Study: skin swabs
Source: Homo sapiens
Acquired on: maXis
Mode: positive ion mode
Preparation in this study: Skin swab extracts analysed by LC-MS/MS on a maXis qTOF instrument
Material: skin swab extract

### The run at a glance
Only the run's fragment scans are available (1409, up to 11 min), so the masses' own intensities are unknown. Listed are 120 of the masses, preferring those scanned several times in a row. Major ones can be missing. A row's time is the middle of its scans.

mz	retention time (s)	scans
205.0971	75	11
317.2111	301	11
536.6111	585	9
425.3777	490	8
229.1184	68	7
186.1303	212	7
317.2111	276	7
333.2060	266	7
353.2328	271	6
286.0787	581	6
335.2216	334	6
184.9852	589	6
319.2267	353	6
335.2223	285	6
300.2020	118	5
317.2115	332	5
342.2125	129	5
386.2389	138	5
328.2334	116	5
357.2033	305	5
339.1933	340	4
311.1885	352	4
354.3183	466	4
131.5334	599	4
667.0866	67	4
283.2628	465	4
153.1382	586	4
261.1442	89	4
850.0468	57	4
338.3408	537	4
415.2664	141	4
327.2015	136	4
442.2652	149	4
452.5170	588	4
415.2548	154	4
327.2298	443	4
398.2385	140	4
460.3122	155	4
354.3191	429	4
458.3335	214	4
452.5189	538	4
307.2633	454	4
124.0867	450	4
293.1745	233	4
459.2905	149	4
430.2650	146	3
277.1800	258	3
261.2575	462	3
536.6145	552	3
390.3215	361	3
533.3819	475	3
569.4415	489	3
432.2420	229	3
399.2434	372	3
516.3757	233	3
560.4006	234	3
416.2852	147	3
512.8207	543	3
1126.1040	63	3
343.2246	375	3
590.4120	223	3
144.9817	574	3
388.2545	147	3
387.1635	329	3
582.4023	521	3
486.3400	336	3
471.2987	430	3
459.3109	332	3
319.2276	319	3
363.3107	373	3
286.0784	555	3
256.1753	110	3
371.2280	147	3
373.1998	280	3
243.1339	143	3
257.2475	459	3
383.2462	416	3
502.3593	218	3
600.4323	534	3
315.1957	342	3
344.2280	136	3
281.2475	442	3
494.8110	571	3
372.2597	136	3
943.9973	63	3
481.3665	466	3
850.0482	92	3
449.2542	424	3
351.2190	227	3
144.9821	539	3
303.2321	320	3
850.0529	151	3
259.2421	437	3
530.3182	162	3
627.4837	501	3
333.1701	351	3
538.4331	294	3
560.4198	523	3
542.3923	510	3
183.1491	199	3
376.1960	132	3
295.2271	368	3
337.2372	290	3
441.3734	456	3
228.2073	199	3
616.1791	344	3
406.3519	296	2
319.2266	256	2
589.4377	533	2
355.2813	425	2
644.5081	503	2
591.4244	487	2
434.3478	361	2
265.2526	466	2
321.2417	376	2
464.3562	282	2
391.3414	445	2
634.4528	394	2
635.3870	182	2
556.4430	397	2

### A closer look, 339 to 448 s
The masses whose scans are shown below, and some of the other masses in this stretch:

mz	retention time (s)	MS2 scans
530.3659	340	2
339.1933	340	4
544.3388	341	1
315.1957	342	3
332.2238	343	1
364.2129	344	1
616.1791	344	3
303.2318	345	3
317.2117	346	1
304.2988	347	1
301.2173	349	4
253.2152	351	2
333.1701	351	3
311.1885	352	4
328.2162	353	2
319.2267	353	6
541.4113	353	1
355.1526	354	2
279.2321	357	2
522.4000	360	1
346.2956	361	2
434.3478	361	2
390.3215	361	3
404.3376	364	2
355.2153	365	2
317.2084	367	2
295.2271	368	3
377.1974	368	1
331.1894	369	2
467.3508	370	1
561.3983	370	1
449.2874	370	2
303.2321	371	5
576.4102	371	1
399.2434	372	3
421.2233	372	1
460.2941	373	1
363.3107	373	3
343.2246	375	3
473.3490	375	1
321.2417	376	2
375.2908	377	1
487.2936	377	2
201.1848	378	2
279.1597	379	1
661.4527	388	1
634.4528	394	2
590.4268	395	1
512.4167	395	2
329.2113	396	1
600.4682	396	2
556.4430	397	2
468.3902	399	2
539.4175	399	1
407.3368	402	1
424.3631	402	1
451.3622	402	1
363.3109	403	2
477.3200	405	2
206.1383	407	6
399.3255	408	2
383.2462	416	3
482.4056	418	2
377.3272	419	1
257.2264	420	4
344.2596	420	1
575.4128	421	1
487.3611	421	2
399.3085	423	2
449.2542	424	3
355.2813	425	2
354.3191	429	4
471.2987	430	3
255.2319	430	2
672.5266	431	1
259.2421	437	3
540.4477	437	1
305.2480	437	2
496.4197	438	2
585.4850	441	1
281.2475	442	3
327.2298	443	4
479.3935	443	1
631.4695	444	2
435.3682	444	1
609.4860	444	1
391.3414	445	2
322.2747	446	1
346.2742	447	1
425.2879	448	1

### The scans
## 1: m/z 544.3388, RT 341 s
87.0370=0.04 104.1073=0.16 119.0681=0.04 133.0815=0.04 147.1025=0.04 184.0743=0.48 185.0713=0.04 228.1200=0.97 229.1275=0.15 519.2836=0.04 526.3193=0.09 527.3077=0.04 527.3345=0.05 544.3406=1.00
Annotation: Fragments are those of a lysophosphatidylcholine. Mass fits LPC 20:4, C28H50NO7P, as [M+H]+.
Fragment ions:
- 104.1073 C5H14NO+
- 147.1025 C7H15O3+
- 228.1200 C11H18NO4+
- 544.3406 precursor

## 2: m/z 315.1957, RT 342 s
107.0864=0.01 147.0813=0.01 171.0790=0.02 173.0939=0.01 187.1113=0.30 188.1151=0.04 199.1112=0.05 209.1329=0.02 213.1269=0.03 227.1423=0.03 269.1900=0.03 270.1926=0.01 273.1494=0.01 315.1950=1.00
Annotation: Neutral formula C20H26O3 ([M+H]+); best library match 1,4a-dimethyl-9-oxo-7-propan-2-yl-3,4,10,10a-tetrahydro-2H-phenanthrene-1-carboxylic acid, SMILES C1C(=O)c2cc(C(C)C)ccc2C2(C)CCCC(C)(C(=O)O)C12.
Fragment ions:
- 107.0864 C8H11+
- 147.0813 C10H11O+
- 171.0790 C12H11O+
- 173.0939 C12H13O+
- 187.1113 C13H15O+
- 199.1112 C14H15O+
- 209.1329 C16H17+
- 213.1269 C15H17O+
- 227.1423 C16H19O+
- 269.1900 C19H25O+
- 273.1494 C17H21O3+
- 315.1950 precursor

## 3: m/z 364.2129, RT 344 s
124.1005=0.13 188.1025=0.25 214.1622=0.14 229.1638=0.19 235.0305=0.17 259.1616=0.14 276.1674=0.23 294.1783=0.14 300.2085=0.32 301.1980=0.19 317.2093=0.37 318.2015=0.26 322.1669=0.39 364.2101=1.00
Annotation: Precursor loses C3H6 to 322.1669. Formula: undetermined. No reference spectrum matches.

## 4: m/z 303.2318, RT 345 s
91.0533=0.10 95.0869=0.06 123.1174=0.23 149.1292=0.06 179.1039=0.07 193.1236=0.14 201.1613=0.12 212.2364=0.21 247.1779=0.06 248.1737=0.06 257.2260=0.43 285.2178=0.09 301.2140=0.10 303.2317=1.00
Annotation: Composition C20H31O2+; not identified further. Likely class: Prenol lipids.
Fragment ions:
- 91.0533 C7H7+
- 95.0869 C7H11+
- 123.1174 C9H15+
- 193.1236 C12H17O2+
- 201.1613 C15H21+
- 257.2260 C19H29+
- 285.2178 C20H29O+
- 303.2317 precursor

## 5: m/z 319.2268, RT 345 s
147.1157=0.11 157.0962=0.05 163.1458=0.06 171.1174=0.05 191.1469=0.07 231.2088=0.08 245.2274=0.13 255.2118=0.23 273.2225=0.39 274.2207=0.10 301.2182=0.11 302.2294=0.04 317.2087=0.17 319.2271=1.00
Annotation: Composition C20H31O3+; not identified further.
Fragment ions:
- 147.1157 C11H15+
- 171.1174 C13H15+
- 231.2088 C17H27+
- 245.2274 C18H29+
- 255.2118 C19H27+
- 273.2225 C19H29O+
- 301.2182 C20H29O2+
- 319.2271 precursor

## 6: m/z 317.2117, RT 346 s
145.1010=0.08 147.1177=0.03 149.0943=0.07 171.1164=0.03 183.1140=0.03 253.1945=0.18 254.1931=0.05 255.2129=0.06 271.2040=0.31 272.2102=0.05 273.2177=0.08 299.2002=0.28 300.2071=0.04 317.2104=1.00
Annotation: Composition C20H29O3+; not identified further.
Fragment ions:
- 145.1010 C11H13+
- 147.1177 C11H15+
- 149.0943 C10H13O+
- 171.1164 C13H15+
- 253.1945 C19H25+
- 255.2129 C19H27+
- 271.2040 C19H27O+
- 273.2177 C19H29O+
- 299.2002 C20H27O2+
- 317.2104 precursor

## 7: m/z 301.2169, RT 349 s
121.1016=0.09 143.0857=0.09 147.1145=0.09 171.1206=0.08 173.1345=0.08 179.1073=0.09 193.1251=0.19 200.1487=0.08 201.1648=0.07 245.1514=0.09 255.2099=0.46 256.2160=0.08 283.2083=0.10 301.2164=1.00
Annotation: Composition C20H29O2+; not identified further.
Fragment ions:
- 121.1016 C9H13+
- 143.0857 C11H11+
- 179.1073 C11H15O2+
- 201.1648 C15H21+
- 245.1514 C16H21O2+
- 255.2099 C19H27+
- 283.2083 C20H27O+
- 301.2164 precursor

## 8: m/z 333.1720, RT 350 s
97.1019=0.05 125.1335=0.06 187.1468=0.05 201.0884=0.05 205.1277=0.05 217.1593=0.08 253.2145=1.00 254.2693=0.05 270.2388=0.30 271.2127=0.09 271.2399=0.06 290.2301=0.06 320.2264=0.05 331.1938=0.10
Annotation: Precursor loses SO3 to 253.2145. Low-mass fragments fit 125.1335 C9H17+. Formula: undetermined. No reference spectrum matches.

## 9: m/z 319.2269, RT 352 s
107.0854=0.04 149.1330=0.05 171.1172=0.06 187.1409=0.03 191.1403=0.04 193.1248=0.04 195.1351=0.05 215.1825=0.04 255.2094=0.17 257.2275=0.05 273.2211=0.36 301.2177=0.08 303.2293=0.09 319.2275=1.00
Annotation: Composition C20H31O3+; not identified further.
Fragment ions:
- 107.0854 C8H11+
- 149.1330 C11H17+
- 171.1172 C13H15+
- 255.2094 C19H27+
- 257.2275 C19H29+
- 273.2211 C19H29O+
- 301.2177 C20H29O2+
- 319.2275 precursor

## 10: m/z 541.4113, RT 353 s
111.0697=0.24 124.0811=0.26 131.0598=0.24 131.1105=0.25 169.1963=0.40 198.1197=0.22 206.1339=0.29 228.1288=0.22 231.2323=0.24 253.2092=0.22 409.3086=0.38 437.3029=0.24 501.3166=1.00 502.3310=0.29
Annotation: Low-mass fragments fit 169.1963 C12H25+. Formula: undetermined. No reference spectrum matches.

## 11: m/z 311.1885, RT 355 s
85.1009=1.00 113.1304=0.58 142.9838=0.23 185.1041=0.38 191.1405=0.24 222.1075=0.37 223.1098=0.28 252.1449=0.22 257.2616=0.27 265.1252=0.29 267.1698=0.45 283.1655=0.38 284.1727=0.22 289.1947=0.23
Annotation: Likely C12-ae1s (tentative), CCCCCCCCCCCCOCCOS(=O)(=O)O or a close isomer (C14H30O5S, [M+H]+). Much of the strong signal is not assigned to this ion.

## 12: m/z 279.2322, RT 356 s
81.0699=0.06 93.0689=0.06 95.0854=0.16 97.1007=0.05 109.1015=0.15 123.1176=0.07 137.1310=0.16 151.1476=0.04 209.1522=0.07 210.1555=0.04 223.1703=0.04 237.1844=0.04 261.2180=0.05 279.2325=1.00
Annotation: Level 3: C18H30O2 | [M+H]+ | FA 18:3 or isomer.
Fragment ions:
- 81.0699 C6H9+
- 93.0689 C7H9+
- 95.0854 C7H11+
- 97.1007 C7H13+
- 109.1015 C8H13+
- 123.1176 C9H15+
- 137.1310 C10H17+
- 151.1476 C11H19+
- 209.1522 C13H21O2+
- 223.1703 C14H23O2+
- 237.1844 C15H25O2+
- 261.2180 C18H29O+
- 279.2325 precursor

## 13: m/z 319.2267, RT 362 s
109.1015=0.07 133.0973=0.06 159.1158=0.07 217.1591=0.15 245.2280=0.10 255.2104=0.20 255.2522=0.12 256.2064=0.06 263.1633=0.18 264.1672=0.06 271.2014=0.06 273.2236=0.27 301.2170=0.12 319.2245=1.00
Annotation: Composition C20H31O3+; not identified further.
Fragment ions:
- 109.1015 C8H13+
- 159.1158 C12H15+
- 217.1591 C15H21O+
- 245.2280 C18H29+
- 255.2104 C19H27+
- 263.1633 C16H23O3+
- 273.2236 C19H29O+
- 301.2170 C20H29O2+
- 319.2245 precursor
Candidates for C20H30O3 [M+H]+, with the chance of each:
- 0.19 Isosteviol, CC12CCC3C(CCC4C(C)(C(=O)O)CCCC34C)(CC1=O)C2
- 0.81 other

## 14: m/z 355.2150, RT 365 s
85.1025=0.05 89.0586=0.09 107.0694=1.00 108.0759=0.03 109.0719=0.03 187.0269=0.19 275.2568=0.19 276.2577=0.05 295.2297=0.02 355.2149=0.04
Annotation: Likely 2-(2-dodecoxyethoxy)ethyl hydrogen sulfate, CCCCCCCCCCCCOCCOCCOS(=O)(=O)O or a close isomer (C16H34O6S, [M+H]+).
Fragment ions:
- 85.1025 C6H13+
- 89.0586 C4H9O2+
- 107.0694 C4H11O3+
- 187.0269 C4H11O6S+
- 275.2568 C16H35O3+
- 355.2149 precursor

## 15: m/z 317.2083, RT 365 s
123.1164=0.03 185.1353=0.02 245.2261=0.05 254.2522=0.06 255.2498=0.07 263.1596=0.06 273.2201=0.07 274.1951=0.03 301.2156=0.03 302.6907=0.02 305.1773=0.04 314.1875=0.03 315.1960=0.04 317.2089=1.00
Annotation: Ion formula probably C20H29O3+. This scan alone may not settle the call.

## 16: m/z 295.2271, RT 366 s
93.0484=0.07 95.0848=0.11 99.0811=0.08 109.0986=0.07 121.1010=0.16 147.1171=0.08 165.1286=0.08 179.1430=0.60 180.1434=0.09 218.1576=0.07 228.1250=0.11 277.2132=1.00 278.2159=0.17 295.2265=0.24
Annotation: C18H31O3+; most likely C18H30O3 as [M+H]+. No structure assigned.
Fragment ions:
- 95.0848 C7H11+
- 99.0811 C6H11O+
- 121.1010 C9H13+
- 147.1171 C11H15+
- 165.1286 C11H17O+
- 179.1430 C12H19O+
- 277.2132 C18H29O2+
- 295.2265 precursor

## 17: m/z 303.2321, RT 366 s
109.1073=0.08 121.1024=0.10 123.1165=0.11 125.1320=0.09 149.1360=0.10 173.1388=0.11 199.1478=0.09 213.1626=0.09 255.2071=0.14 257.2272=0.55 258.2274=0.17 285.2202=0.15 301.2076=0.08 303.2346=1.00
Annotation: Composition C20H31O2+; not identified further.
Fragment ions:
- 121.1024 C9H13+
- 123.1165 C9H15+
- 125.1320 C9H17+
- 199.1478 C15H19+
- 213.1626 C16H21+
- 257.2272 C19H29+
- 285.2202 C20H29O+
- 303.2346 precursor

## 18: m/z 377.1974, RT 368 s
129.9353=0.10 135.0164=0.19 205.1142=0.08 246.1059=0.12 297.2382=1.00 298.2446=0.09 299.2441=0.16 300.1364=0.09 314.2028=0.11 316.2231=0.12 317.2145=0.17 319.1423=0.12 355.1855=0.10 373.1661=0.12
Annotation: Appears at about the same time as scan 14, and together they fit one molecule, C16H34O6S, as [M+H]+ there and [M+Na]+ here. Likely 2-(2-dodecoxyethoxy)ethyl hydrogen sulfate, CCCCCCCCCCCCOCCOCCOS(=O)(=O)O or a close isomer (C16H34O6S, [M+Na]+). Another ion of the same compound would help confirm this.
Fragment ions:
- 297.2382 C16H34NaO3+

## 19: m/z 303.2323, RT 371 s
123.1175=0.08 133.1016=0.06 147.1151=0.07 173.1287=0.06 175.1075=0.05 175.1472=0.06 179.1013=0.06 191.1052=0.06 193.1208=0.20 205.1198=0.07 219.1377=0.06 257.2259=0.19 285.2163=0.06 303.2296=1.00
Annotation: Composition C20H31O2+; not identified further.
Fragment ions:
- 123.1175 C9H15+
- 133.1016 C10H13+
- 147.1151 C11H15+
- 175.1472 C13H19+
- 191.1052 C12H15O2+
- 193.1208 C12H17O2+
- 205.1198 C13H17O2+
- 219.1377 C14H19O2+
- 257.2259 C19H29+
- 303.2296 precursor

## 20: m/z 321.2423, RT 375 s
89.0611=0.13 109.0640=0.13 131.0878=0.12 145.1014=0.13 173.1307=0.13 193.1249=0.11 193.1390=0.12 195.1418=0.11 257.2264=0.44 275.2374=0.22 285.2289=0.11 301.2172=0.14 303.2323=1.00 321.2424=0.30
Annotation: Composition C20H33O3+; not identified further.
Fragment ions:
- 109.0640 C7H9O+
- 145.1014 C11H13+
- 173.1307 C13H17+
- 257.2264 C19H29+
- 275.2374 C19H31O+
- 303.2323 C20H31O2+
- 321.2424 precursor

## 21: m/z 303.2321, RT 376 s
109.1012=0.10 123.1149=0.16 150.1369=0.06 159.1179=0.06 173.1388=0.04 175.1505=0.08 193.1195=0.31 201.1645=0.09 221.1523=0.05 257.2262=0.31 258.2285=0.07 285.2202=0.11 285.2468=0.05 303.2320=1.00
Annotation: Composition C20H31O2+; not identified further.
Fragment ions:
- 109.1012 C8H13+
- 123.1149 C9H15+
- 159.1179 C12H15+
- 201.1645 C15H21+
- 221.1523 C14H21O2+
- 257.2262 C19H29+
- 285.2202 C20H29O+
- 303.2320 precursor

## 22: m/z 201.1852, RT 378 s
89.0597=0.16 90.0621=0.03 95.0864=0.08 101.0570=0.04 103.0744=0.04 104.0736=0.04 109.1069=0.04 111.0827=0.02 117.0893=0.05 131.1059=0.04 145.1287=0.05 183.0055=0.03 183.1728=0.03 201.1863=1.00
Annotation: C12H25O2+; most likely C12H24O2 as [M+H]+. No structure assigned.
Fragment ions:
- 95.0864 C7H11+
- 103.0744 C5H11O2+
- 117.0893 C6H13O2+
- 131.1059 C7H15O2+
- 183.1728 C12H23O+
- 201.1863 precursor
Candidates for C12H24O2 [M+H]+, with the chance of each:
- 0.24 Dodecanoic acid, CCCCCCCCCCCC(=O)O
- 0.76 other

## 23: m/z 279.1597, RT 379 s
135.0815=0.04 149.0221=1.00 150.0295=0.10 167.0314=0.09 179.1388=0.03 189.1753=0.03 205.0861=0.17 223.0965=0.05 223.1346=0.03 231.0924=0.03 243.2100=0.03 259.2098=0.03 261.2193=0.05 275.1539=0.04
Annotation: C16H23O4+; most likely C16H22O4 as [M+H]+. No structure assigned.
Fragment ions:
- 135.0815 C9H11O+
- 149.0221 C8H5O3+
- 205.0861 C12H13O3+
- 223.0965 C12H15O4+

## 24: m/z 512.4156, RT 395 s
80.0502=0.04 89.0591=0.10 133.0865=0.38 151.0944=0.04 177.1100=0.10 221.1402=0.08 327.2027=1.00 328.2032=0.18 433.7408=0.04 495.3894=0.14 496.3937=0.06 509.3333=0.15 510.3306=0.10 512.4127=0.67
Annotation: C26H58NO8+; most likely C26H54O8 as [M+NH4]+. No structure assigned.
Fragment ions:
- 89.0591 C4H9O2+
- 133.0865 C6H13O3+
- 177.1100 C8H17O4+
- 327.2027 C14H31O8+
- 495.3894 C26H55O8+
- 512.4127 precursor
Candidates for C26H54O8 [M+NH4]+, with the chance of each:
- 0.18 Dodecylheptaglycol, CCCCCCCCCCCCOCCOCCOCCOCCOCCOCCOCCO
- 0.07 CCCCCCCCCCC(C)OCCOCCOCCOCCOCCOCCOCCO (in silico)
- 0.06 CCCCCCCC(CCCC)OCCOCCOCCOCCOCCOCCOCCO
- 0.69 other

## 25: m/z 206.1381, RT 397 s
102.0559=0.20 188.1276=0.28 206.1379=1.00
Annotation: C9H20NO4+; most likely C9H19NO4 as [M+H]+. No structure assigned.
Fragment ions:
- 102.0559 C4H8NO2+
- 188.1276 C9H18NO3+
- 206.1379 precursor

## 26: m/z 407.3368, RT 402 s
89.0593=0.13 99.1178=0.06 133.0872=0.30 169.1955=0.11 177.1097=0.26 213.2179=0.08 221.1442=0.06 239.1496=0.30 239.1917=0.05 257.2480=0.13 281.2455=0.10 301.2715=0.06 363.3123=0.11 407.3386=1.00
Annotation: Composition C22H47O6+; not identified further. Likely class: Organooxygen compounds. Possibly formed in the source.
Fragment ions:
- 99.1178 C7H15+
- 169.1955 C12H25+
- 239.1496 C10H23O6+
- 257.2480 C16H33O2+
- 301.2715 C18H37O3+
- 363.3123 C20H43O5+
- 407.3386 precursor

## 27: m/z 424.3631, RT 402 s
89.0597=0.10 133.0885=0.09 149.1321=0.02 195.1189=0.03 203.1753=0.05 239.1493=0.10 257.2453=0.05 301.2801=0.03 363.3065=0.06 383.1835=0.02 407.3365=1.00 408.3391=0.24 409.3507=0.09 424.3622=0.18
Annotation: Likely Laureth-5, CCCCCCCCCCCCOCCOCCOCCOCCOCCO or a close isomer (C22H46O6, [M+NH4]+).
Fragment ions:
- 239.1493 C10H23O6+
- 363.3065 C20H43O5+
- 407.3365 C22H47O6+
- 424.3622 precursor

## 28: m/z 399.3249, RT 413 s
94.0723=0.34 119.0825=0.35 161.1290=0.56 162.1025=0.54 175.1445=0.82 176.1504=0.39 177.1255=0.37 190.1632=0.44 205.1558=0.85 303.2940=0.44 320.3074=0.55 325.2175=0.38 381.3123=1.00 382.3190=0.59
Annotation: Precursor loses H2O to 381.3123. Tentative formulas, best first: C22H43N2O4+ 0.46. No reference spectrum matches.

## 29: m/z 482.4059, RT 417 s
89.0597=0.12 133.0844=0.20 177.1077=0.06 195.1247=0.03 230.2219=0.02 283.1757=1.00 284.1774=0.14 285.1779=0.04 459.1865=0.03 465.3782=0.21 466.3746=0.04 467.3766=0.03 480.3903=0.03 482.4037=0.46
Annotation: C25H56NO7+; most likely C25H52O7 as [M+NH4]+. No structure assigned. Likely class: Organooxygen compounds.
Fragment ions:
- 283.1757 C12H27O7+
- 465.3782 C25H53O7+
- 482.4037 precursor

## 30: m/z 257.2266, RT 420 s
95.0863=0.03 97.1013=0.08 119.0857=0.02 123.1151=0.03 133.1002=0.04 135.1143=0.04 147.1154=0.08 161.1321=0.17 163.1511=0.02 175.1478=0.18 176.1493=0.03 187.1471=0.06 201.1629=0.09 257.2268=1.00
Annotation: Composition C19H29+; not identified further.
Fragment ions:
- 95.0863 C7H11+
- 97.1013 C7H13+
- 119.0857 C9H11+
- 123.1151 C9H15+
- 133.1002 C10H13+
- 147.1154 C11H15+
- 161.1321 C12H17+
- 175.1478 C13H19+
- 187.1471 C14H19+
- 201.1629 C15H21+
- 257.2268 precursor

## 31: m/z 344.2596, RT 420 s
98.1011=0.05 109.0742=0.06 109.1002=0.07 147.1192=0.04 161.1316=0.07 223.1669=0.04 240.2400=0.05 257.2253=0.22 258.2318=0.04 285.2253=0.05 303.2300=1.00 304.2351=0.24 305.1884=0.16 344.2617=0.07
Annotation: Ion formula probably C22H34NO2+.
Fragment ions:
- 109.1002 C8H13+
- 161.1316 C12H17+
- 223.1669 C14H23O2+
- 257.2253 C19H29+
- 303.2300 C20H31O2+
- 344.2617 precursor

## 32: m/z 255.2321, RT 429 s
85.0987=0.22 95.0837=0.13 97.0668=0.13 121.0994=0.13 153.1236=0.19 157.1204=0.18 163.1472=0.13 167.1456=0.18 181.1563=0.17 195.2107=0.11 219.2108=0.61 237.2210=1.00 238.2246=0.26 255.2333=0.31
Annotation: Composition C16H31O2+; not identified further.
Fragment ions:
- 95.0837 C7H11+
- 121.0994 C9H13+
- 157.1204 C9H17O2+
- 195.2107 C14H27+
- 219.2108 C16H27+
- 237.2210 C16H29O+
- 255.2333 precursor

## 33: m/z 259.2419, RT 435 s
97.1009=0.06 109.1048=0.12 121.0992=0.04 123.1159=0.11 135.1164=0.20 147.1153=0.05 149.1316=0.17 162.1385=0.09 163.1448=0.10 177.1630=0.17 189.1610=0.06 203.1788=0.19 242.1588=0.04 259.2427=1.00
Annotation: Composition C19H31+; not identified further.
Fragment ions:
- 97.1009 C7H13+
- 121.0992 C9H13+
- 123.1159 C9H15+
- 135.1164 C10H15+
- 147.1153 C11H15+
- 149.1316 C11H17+
- 177.1630 C13H21+
- 203.1788 C15H23+
- 259.2427 precursor

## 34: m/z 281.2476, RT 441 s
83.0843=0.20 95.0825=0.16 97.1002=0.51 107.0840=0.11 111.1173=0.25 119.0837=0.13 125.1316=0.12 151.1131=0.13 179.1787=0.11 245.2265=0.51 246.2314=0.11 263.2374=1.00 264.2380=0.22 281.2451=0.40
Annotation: Composition C18H33O2+; not identified further.
Fragment ions:
- 83.0843 C6H11+
- 97.1002 C7H13+
- 107.0840 C8H11+
- 111.1173 C8H15+
- 119.0837 C9H11+
- 125.1316 C9H17+
- 151.1131 C10H15O+
- 179.1787 C13H23+
- 245.2265 C18H29+
- 263.2374 C18H31O+
- 281.2451 precursor

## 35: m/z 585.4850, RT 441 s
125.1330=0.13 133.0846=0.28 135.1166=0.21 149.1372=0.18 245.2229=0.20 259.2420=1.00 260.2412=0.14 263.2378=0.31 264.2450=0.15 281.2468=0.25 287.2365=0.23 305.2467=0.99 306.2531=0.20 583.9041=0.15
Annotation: Low-mass fragments fit 125.1330 C9H17+. Formula: undetermined. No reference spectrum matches.

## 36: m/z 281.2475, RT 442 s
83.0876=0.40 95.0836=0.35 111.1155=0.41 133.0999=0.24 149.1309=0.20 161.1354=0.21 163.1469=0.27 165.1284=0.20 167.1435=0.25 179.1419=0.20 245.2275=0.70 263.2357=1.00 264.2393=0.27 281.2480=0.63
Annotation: Composition C18H33O2+; not identified further. Likely class: Fatty Acyls.
Fragment ions:
- 95.0836 C7H11+
- 111.1155 C8H15+
- 133.0999 C10H13+
- 149.1309 C11H17+
- 163.1469 C12H19+
- 165.1284 C11H17O+
- 167.1435 C11H19O+
- 179.1419 C12H19O+
- 245.2275 C18H29+
- 263.2357 C18H31O+
- 281.2480 precursor

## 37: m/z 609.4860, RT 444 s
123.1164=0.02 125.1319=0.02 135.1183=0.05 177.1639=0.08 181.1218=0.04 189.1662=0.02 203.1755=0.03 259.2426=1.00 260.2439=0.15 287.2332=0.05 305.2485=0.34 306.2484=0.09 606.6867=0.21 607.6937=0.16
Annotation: Composition C40H65O4+; not identified further.
Fragment ions:
- 135.1183 C10H15+
- 177.1639 C13H21+
- 259.2426 C19H31+
- 287.2332 C20H31O+
- 305.2485 C20H33O2+

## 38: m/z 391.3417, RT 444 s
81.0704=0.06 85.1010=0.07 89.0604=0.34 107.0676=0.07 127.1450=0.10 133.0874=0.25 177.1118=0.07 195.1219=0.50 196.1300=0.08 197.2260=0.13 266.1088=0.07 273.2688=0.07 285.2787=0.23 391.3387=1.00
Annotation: C22H47O5+; most likely C22H46O5 as [M+H]+. No structure assigned.
Fragment ions:
- 81.0704 C6H9+
- 85.1010 C6H13+
- 195.1219 C8H19O5+
- 197.2260 C14H29+
- 285.2787 C18H37O2+
- 391.3387 precursor
Candidates for C22H46O5 [M+H]+, with the chance of each:
- 0.48 2-[2-[2-(2-tetradecoxyethoxy)ethoxy]ethoxy]ethanol, CCCCCCCCCCCCCCOCCOCCOCCOCCO
- 0.52 other

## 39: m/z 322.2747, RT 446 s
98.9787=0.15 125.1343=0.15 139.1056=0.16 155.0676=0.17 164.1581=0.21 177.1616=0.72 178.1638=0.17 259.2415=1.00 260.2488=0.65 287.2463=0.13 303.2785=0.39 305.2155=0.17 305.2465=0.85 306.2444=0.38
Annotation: Composition C20H36NO2+; not identified further.
Fragment ions:
- 177.1616 C13H21+
- 259.2415 C19H31+
- 305.2465 C20H33O2+
- 306.2444 C19H32NO2+

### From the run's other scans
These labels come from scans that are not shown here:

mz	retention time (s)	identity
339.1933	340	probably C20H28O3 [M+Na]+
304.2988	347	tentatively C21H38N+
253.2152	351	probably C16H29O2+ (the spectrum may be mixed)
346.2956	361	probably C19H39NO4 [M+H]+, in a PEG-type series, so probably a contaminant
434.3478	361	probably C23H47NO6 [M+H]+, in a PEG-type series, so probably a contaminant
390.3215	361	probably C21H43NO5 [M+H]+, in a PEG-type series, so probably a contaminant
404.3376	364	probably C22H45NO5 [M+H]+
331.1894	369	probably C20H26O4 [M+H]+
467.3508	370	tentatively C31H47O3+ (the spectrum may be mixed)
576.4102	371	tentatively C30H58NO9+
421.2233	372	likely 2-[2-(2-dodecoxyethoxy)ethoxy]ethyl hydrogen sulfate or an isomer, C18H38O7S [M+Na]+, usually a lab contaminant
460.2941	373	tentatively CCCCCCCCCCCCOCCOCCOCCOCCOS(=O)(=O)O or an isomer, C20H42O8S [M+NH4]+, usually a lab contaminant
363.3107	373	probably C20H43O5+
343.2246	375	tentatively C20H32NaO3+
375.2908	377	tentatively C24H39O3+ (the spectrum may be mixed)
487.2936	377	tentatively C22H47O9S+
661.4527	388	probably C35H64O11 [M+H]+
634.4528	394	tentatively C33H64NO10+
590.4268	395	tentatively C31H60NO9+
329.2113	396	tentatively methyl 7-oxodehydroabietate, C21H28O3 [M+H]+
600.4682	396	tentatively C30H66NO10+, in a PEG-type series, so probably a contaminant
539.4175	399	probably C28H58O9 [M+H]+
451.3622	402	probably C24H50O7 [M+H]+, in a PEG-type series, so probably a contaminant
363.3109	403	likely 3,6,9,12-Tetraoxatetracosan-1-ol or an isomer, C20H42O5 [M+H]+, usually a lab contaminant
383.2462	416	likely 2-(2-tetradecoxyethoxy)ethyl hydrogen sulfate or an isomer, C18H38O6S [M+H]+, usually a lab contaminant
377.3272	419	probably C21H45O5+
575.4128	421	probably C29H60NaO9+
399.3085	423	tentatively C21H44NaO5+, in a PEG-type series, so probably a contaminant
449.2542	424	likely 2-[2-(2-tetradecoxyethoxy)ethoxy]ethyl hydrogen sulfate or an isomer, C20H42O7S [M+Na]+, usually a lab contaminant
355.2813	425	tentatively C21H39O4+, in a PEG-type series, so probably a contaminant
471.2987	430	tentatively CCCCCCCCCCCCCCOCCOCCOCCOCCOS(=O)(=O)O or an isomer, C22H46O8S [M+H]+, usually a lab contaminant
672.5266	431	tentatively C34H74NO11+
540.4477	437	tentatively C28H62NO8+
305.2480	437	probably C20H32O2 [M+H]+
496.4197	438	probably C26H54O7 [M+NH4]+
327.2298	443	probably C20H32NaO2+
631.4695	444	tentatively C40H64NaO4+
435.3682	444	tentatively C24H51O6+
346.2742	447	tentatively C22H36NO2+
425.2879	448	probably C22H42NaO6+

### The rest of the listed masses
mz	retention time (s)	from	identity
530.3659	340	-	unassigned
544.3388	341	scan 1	LPC 20:4, C28H50NO7P [M+H]+
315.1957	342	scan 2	putatively 1,4a-dimethyl-9-oxo-7-propan-2-yl-3,4,10,10a-tetrahydro-2H-phenanthrene-1-carboxylic acid, C20H26O3 [M+H]+
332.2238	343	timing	probably [M+NH4]+ of the molecule that gives 315.1957 (C20H26O3)
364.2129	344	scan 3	unassigned
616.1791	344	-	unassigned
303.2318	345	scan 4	C20H31O2+
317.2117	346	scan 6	C20H29O3+
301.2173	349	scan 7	C20H29O2+
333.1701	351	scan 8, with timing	probably [M+Na]+ of the molecule that gives 311.1885 (likely C12-ae1s (tentative) or an isomer), usually a lab contaminant
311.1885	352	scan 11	likely C12-ae1s (tentative) or an isomer, C14H30O5S [M+H]+ (the spectrum may be mixed), usually a lab contaminant
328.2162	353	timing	probably [M+NH4]+ of the molecule that gives 311.1885 (likely C12-ae1s (tentative) or an isomer), usually a lab contaminant
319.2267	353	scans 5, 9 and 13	C20H31O3+
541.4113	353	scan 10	unassigned
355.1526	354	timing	probably [M+2Na-H]+ of the molecule that gives 311.1885 (likely C12-ae1s (tentative) or an isomer), usually a lab contaminant
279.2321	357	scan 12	tentatively FA 18:3 or an isomer, C18H30O2 [M+H]+
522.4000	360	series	probably a PEG-type polymer or detergent, one of a series 44.026 Da apart in neutral mass
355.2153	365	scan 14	likely 2-(2-dodecoxyethoxy)ethyl hydrogen sulfate or an isomer, C16H34O6S [M+H]+, usually a lab contaminant
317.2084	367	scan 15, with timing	tentatively C20H29O3+, though it may just be [M+Na]+ of the molecule that gives 295.2271 (C18H30O3)
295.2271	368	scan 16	probably C18H30O3 [M+H]+
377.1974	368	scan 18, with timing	probably [M+Na]+ of the molecule that gives 355.2153 (likely 2-(2-dodecoxyethoxy)ethyl hydrogen sulfate or an isomer), usually a lab contaminant
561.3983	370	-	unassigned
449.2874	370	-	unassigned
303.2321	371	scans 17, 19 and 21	C20H31O2+
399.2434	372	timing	probably [M+H]+ of the molecule that gives 421.2233 (C18H38O7S), usually a lab contaminant
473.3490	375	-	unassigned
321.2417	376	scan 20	C20H33O3+
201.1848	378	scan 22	probably C12H24O2 [M+H]+
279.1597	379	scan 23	probably C16H22O4 [M+H]+
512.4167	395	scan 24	probably C26H54O8 [M+NH4]+, in a PEG-type series, so probably a contaminant
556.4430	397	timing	probably [M+NH4]+ of the molecule that gives 539.4175 (C28H58O9)
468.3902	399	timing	probably [M+NH4]+ of the molecule that gives 451.3622 (C24H50O7), in a PEG-type series, so probably a contaminant
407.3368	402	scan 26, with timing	probably [M+H]+ of the molecule that gives 424.3631 (likely Laureth-5 or an isomer), usually a lab contaminant
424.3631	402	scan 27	likely Laureth-5 or an isomer, C22H46O6 [M+NH4]+, usually a lab contaminant
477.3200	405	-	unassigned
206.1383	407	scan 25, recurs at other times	probably C9H19NO4 [M+H]+ (perhaps background, or a peak's tail)
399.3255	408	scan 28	unassigned
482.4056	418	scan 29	probably C25H52O7 [M+NH4]+
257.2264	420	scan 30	C19H29+
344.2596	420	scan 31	tentatively C22H34NO2+
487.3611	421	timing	probably [M+Na]+ of the molecule that gives 482.4056 (C25H52O7)
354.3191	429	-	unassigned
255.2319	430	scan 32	C16H31O2+
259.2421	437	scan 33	C19H31+
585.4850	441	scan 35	unassigned
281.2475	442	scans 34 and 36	C18H33O2+
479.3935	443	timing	probably [M+H]+ of the molecule that gives 496.4197 (C26H54O7)
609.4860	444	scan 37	C40H65O4+
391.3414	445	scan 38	probably C22H46O5 [M+H]+
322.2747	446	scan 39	C20H36NO2+

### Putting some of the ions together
- At 342 s, 2 masses probably come from one molecule, putatively 1,4a-dimethyl-9-oxo-7-propan-2-yl-3,4,10,10a-tetrahydro-2H-phenanthrene-1-carboxylic acid (C20H26O3): 315.1957 [M+H]+ and 332.2238 [M+NH4]+.
- At 352 s, 4 masses probably come from one molecule, likely C12-ae1s (tentative) or an isomer (C14H30O5S), usually a lab contaminant: 311.1885 [M+H]+, 333.1701 [M+Na]+, 328.2162 [M+NH4]+ and 355.1526 [M+2Na-H]+.
- At 365 s, 2 masses probably come from one molecule, likely 2-(2-dodecoxyethoxy)ethyl hydrogen sulfate or an isomer (C16H34O6S), usually a lab contaminant: 355.2153 [M+H]+ and 377.1974 [M+Na]+.
- At 372 s, 2 masses probably come from one molecule, likely 2-[2-(2-dodecoxyethoxy)ethoxy]ethyl hydrogen sulfate or an isomer (C18H38O7S), usually a lab contaminant: 421.2233 [M+Na]+ and 399.2434 [M+H]+.
- At 399 s, 2 masses probably come from one molecule, C28H58O9: 539.4175 [M+H]+ and 556.4430 [M+NH4]+.
- At 402 s, 2 masses probably come from one molecule, likely Laureth-5 or an isomer (C22H46O6), usually a lab contaminant: 424.3631 [M+NH4]+ and 407.3368 [M+H]+.
- At 402 s, 2 masses probably come from one molecule, C24H50O7, in a PEG-type series, so probably a contaminant: 451.3622 [M+H]+ and 468.3902 [M+NH4]+.
- At 418 s, 2 masses probably come from one molecule, C25H52O7: 482.4056 [M+NH4]+ and 487.3611 [M+Na]+.
- At 438 s, 2 masses probably come from one molecule, C26H54O7: 496.4197 [M+NH4]+ and 479.3935 [M+H]+.